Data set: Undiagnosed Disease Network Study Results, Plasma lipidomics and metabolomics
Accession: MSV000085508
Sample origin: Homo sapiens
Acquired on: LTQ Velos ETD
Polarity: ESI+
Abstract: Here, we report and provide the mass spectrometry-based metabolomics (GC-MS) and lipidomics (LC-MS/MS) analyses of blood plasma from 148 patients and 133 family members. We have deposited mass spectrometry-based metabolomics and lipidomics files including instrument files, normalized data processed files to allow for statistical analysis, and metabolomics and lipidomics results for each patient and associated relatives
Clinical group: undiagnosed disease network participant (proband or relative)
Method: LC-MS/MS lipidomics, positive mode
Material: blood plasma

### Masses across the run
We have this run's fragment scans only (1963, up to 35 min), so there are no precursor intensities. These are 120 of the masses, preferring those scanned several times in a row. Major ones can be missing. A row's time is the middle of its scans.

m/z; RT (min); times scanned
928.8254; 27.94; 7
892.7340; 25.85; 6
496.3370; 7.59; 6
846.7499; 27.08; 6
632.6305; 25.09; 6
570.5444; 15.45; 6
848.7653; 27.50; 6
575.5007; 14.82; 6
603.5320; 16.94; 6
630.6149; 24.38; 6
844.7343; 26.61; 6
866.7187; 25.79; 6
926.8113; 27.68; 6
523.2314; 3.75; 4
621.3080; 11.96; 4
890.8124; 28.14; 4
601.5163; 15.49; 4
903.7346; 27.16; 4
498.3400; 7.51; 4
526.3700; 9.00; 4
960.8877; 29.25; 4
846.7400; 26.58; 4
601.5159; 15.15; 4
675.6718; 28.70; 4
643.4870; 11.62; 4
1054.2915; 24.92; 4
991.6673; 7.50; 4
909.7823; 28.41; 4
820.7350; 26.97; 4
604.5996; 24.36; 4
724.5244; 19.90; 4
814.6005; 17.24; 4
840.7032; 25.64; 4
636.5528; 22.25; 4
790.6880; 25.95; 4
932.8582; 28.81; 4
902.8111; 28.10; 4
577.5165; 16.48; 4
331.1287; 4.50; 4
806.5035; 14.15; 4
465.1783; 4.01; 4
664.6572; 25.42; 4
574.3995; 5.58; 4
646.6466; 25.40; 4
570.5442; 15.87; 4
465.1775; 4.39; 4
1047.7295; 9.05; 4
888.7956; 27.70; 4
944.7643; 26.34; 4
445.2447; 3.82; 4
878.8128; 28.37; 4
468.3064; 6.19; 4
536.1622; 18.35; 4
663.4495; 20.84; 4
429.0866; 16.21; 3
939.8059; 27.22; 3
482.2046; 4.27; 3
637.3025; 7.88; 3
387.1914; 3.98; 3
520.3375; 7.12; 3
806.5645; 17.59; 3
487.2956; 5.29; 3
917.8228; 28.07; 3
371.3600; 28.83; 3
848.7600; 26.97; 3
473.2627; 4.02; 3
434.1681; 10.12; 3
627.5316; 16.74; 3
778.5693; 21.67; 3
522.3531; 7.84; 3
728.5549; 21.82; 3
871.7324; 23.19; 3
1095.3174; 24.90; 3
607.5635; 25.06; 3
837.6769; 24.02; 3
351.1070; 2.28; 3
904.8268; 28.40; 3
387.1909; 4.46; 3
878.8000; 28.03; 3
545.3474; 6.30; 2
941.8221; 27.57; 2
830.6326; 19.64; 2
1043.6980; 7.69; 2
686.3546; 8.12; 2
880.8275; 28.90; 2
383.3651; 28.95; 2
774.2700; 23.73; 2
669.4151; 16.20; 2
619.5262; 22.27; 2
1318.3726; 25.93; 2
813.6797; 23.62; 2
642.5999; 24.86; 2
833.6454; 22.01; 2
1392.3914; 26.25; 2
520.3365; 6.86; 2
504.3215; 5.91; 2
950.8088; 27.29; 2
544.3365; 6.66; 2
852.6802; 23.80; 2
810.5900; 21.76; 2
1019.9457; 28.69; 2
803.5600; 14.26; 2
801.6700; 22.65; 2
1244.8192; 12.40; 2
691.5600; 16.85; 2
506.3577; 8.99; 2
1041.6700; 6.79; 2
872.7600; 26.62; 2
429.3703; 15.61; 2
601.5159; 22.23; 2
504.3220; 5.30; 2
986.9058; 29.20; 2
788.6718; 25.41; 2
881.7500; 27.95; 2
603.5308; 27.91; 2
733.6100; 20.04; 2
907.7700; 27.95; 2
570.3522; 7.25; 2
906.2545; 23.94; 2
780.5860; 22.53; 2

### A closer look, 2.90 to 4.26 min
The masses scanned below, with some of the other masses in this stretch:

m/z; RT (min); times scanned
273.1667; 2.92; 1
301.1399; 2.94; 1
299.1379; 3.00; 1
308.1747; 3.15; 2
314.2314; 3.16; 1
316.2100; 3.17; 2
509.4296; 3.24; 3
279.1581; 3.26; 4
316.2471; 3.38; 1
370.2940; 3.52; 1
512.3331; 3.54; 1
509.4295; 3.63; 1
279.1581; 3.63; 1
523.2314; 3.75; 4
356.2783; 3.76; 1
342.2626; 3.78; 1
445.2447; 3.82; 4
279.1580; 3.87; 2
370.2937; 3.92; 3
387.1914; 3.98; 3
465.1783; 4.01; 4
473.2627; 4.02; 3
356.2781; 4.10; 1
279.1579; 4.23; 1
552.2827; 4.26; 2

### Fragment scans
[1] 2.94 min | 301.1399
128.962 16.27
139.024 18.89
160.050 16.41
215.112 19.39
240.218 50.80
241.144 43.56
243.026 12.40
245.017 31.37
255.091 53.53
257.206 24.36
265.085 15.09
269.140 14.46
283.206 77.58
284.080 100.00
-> Tentative composition C16H22NaO4+. This scan alone may not settle the call. Much of the strong signal is not assigned to this ion.

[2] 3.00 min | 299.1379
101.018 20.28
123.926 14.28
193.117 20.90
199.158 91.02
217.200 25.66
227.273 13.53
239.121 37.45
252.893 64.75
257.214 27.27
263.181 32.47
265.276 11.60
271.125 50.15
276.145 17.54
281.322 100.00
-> Tentative composition C17H19N2O3+. This scan alone may not settle the call. Much of the strong signal is not assigned to this ion.

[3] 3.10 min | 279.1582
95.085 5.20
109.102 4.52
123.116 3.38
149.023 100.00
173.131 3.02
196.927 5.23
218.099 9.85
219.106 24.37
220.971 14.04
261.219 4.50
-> C16H23O4+; most likely C16H22O4 as [M+H]+. No structure assigned. Estimated probability 0.85. Class: Benzene and substituted derivatives.
Fragment ions: m/z 95.085 C7H11+ | m/z 109.102 C8H13+ | m/z 149.023 C8H5O3+
Candidates for C16H22O4 [M+H]+, with the chance of each: Dibutyl phthalate, CCCCOC(=O)c1ccccc1C(=O)OCCCC (13%) | Diisobutyl phthalate, CC(C)COC(=O)c1ccccc1C(=O)OCC(C)C (3%) | not listed (84%)

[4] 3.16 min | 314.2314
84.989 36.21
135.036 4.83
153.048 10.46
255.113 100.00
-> Tentative composition C17H32NO4+. This scan alone may not settle the call. Much of the strong signal is not assigned to this ion.

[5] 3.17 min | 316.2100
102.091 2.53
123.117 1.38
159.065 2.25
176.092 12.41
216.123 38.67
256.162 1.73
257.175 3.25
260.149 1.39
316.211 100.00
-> C16H30NO5+; most likely C16H29NO5 as [M+H]+. No structure assigned. Estimated probability 0.77.
Fragment ions: m/z 102.091 C5H12NO+ | m/z 159.065 C7H11O4+ | m/z 176.092 C7H14NO4+ | m/z 216.123 C10H18NO4+ | m/z 316.211 precursor
Candidates for C16H29NO5 [M+H]+, with the chance of each: COC(=O)CCC(=O)OCCN1C(C)(C)CC(O)CC1(C)C (37%) | C=C(CC(=O)OC)OOCCN1C(C)(C)CC(O)CC1(C)C (17%) | not listed (46%)

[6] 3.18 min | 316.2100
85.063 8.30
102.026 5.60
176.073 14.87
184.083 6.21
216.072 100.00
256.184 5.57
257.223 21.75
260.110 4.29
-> Tentative composition C16H30NO5+. This scan alone may not settle the call. Much of the strong signal is not assigned to this ion.

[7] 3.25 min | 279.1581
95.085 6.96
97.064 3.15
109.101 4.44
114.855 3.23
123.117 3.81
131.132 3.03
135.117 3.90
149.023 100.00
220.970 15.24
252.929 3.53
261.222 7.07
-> C16H23O4+; most likely C16H22O4 as [M+H]+. No structure assigned. Estimated probability 0.92. Class: Benzene and substituted derivatives.
Fragment ions: m/z 95.085 C7H11+ | m/z 109.101 C8H13+ | m/z 149.023 C8H5O3+

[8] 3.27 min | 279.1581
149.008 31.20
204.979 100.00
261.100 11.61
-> The ion is C16H23O4+. This scan alone may not settle the call. Much of the strong signal is not assigned to this ion.

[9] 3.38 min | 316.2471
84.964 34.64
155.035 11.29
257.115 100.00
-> The ion is C17H34NO4+. This scan alone may not settle the call. Much of the strong signal is not assigned to this ion.

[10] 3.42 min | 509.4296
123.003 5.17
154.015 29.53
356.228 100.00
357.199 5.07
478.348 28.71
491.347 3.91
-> Tentative composition C30H57N2O4+. This scan alone may not settle the call.

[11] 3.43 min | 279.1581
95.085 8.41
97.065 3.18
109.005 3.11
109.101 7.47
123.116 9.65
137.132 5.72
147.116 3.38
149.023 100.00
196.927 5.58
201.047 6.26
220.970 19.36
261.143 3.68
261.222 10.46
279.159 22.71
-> C16H23O4+; most likely C16H22O4 as [M+H]+. No structure assigned. Estimated probability 0.89. Class: Benzene and substituted derivatives. This scan alone may not settle the call.
Fragment ions: m/z 95.085 C7H11+ | m/z 109.101 C8H13+ | m/z 123.116 C9H15+ | m/z 137.132 C10H17+ | m/z 149.023 C8H5O3+ | m/z 279.159 precursor

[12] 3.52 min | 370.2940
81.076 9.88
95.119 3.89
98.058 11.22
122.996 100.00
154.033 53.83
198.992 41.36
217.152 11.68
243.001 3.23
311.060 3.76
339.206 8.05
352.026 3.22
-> Tentative composition C21H40NO4+. This scan alone may not settle the call.

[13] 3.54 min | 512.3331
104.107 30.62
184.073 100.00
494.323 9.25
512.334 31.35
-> A weak lead: LPC 16:0;O, C24H50NO8P, [M+H]+. Estimated probability 0.99.
Fragment ions: m/z 104.107 C5H14NO+ | m/z 184.073 C5H15NO4P+ | m/z 494.323 C24H49NO7P+ (loss of H2O) | m/z 512.334 precursor

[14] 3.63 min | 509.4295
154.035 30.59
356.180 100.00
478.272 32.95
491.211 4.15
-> Tentative composition C30H57N2O4+. This scan alone may not settle the call.

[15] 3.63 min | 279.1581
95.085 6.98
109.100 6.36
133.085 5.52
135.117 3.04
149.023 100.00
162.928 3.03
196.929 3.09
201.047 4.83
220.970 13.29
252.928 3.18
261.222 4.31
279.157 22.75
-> C16H23O4+; most likely C16H22O4 as [M+H]+. No structure assigned. Estimated probability 0.93. Class: Benzene and substituted derivatives.
Fragment ions: m/z 95.085 C7H11+ | m/z 109.100 C8H13+ | m/z 149.023 C8H5O3+ | m/z 279.157 precursor

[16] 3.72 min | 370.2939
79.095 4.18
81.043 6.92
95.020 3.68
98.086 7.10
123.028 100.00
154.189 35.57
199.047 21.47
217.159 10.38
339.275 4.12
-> Tentative composition C21H40NO4+. This scan alone may not settle the call. Much of the strong signal is not assigned to this ion.

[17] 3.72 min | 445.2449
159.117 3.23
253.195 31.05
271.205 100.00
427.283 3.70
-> Formula candidates: C28H33N2O3+ 0.09.

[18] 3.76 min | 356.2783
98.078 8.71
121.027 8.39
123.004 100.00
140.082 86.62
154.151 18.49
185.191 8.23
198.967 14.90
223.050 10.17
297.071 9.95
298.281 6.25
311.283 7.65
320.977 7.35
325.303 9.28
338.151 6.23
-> Tentative composition C20H38NO4+. This scan alone may not settle the call.

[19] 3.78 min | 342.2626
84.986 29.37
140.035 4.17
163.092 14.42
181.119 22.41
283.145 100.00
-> Tentative composition C19H36NO4+. This scan alone may not settle the call. Much of the strong signal is not assigned to this ion.

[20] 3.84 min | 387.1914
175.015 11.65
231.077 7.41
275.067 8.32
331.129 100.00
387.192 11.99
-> Mass differences fit C4H8 to 331.129. Formula candidates: C19H32O6P+ 0.39.

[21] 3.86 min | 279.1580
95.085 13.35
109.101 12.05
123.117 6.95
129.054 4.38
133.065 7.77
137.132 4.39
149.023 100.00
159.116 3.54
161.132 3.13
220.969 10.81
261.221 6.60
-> C16H23O4+; most likely C16H22O4 as [M+H]+. No structure assigned. Estimated probability 0.95. Class: Benzene and substituted derivatives.
Fragment ions: m/z 95.085 C7H11+ | m/z 109.101 C8H13+ | m/z 123.117 C9H15+ | m/z 129.054 C6H9O3+ | m/z 133.065 C9H9O+ | m/z 137.132 C10H17+ | m/z 149.023 C8H5O3+

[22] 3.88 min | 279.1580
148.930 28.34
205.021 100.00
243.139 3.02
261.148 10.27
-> The ion is C16H23O4+. This scan alone may not settle the call. Much of the strong signal is not assigned to this ion.

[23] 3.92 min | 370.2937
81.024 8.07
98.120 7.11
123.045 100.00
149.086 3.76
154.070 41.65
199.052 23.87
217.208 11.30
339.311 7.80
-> Tentative composition C21H40NO4+. This scan alone may not settle the call.

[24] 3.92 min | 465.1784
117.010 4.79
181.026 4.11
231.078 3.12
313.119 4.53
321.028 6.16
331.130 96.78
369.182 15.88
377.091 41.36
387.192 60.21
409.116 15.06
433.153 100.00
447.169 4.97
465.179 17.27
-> Mass differences fit CH4O to 433.153, C4H8 to 409.116. Formula candidates: C20H35O8P2+ 0.39.

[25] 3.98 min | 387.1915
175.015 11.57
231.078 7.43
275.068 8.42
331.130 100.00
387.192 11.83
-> Mass differences fit C4H8 to 331.130. Formula candidates: C19H32O6P+ 0.22.

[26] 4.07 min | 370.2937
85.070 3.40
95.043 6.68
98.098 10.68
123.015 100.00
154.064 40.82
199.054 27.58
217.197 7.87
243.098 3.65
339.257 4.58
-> Tentative composition C21H40NO4+. This scan alone may not settle the call.

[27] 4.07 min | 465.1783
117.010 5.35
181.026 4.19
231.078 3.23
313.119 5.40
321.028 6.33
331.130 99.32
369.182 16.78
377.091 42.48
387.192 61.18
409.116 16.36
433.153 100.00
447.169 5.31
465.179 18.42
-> Mass differences fit CH4O to 433.153, C4H8 to 409.116.

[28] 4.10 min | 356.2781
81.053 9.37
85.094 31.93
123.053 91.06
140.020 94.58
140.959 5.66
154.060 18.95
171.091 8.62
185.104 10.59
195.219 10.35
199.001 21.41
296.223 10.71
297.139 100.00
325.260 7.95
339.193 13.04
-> Tentative composition C20H38NO4+. This scan alone may not settle the call. Much of the strong signal is not assigned to this ion.

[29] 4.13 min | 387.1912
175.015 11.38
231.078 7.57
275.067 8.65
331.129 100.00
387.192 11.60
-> Mass differences fit C4H8 to 331.129. Formula candidates: C19H32O6P+ 0.56; C24H28NaO3+ 0.09. If C19H32O6P+: assigned ions: 331.129 C15H24O6P+, 275.067 C11H16O6P+, 231.078 C10H16O4P+, 175.015 C6H8O4P+.

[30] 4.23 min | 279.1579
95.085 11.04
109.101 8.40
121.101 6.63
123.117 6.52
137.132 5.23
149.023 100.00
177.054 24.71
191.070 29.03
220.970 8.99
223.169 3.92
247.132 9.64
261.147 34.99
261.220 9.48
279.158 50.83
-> [M+H]+ of C16H22O4; a weak lead is Dibutyl phthalate, CCCCOC(=O)c1ccccc1C(=O)OCCCC or something close to it. Estimated probability 0.51. Class: Benzene and substituted derivatives.
Fragment ions: m/z 95.085 C7H11+ | m/z 109.101 C8H13+ | m/z 121.101 C9H13+ | m/z 123.117 C9H15+ | m/z 137.132 C10H17+ | m/z 149.023 C8H5O3+ | m/z 177.054 C10H9O3+ | m/z 191.070 C11H11O3+ (loss of C5H12O) | m/z 247.132 C15H19O3+ (loss of CH4O) | m/z 261.147 C16H21O3+ (loss of H2O) | m/z 279.158 precursor

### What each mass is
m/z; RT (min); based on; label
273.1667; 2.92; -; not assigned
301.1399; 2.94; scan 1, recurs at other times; tentatively C16H22NaO4+ (the spectrum may be mixed) (perhaps background, or a peak's tail)
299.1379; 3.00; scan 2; tentatively C17H19N2O3+ (the spectrum may be mixed)
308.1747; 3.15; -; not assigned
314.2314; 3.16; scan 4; tentatively C17H32NO4+ (the spectrum may be mixed)
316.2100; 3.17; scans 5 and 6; probably C16H29NO5 [M+H]+
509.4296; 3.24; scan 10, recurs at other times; tentatively C30H57N2O4+ (perhaps background, or a peak's tail)
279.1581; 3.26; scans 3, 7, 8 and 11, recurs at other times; probably C16H22O4 [M+H]+ (perhaps background, or a peak's tail)
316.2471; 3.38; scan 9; probably C17H34NO4+ (the spectrum may be mixed)
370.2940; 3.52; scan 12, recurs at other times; tentatively C21H40NO4+ (perhaps background, or a peak's tail)
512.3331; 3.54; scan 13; tentatively LPC 16:0;O, C24H50NO8P [M+H]+
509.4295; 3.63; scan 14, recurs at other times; tentatively C30H57N2O4+ (perhaps background, or a peak's tail)
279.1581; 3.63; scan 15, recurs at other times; probably C16H22O4 [M+H]+ (perhaps background, or a peak's tail)
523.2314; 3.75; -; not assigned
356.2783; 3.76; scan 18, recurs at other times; tentatively C20H38NO4+ (perhaps background, or a peak's tail)
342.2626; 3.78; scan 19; tentatively C19H36NO4+ (the spectrum may be mixed)
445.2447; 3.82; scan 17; not assigned
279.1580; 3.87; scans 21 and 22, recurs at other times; probably C16H22O4 [M+H]+ (perhaps background, or a peak's tail)
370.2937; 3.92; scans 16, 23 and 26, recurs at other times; tentatively C21H40NO4+ (the spectrum may be mixed) (perhaps background, or a peak's tail)
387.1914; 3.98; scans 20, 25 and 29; not assigned
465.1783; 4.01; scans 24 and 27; not assigned
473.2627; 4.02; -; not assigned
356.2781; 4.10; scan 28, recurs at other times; tentatively C20H38NO4+ (the spectrum may be mixed) (perhaps background, or a peak's tail)
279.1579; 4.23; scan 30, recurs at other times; tentatively Dibutyl phthalate or an isomer, C16H22O4 [M+H]+, usually a lab contaminant (perhaps background, or a peak's tail)
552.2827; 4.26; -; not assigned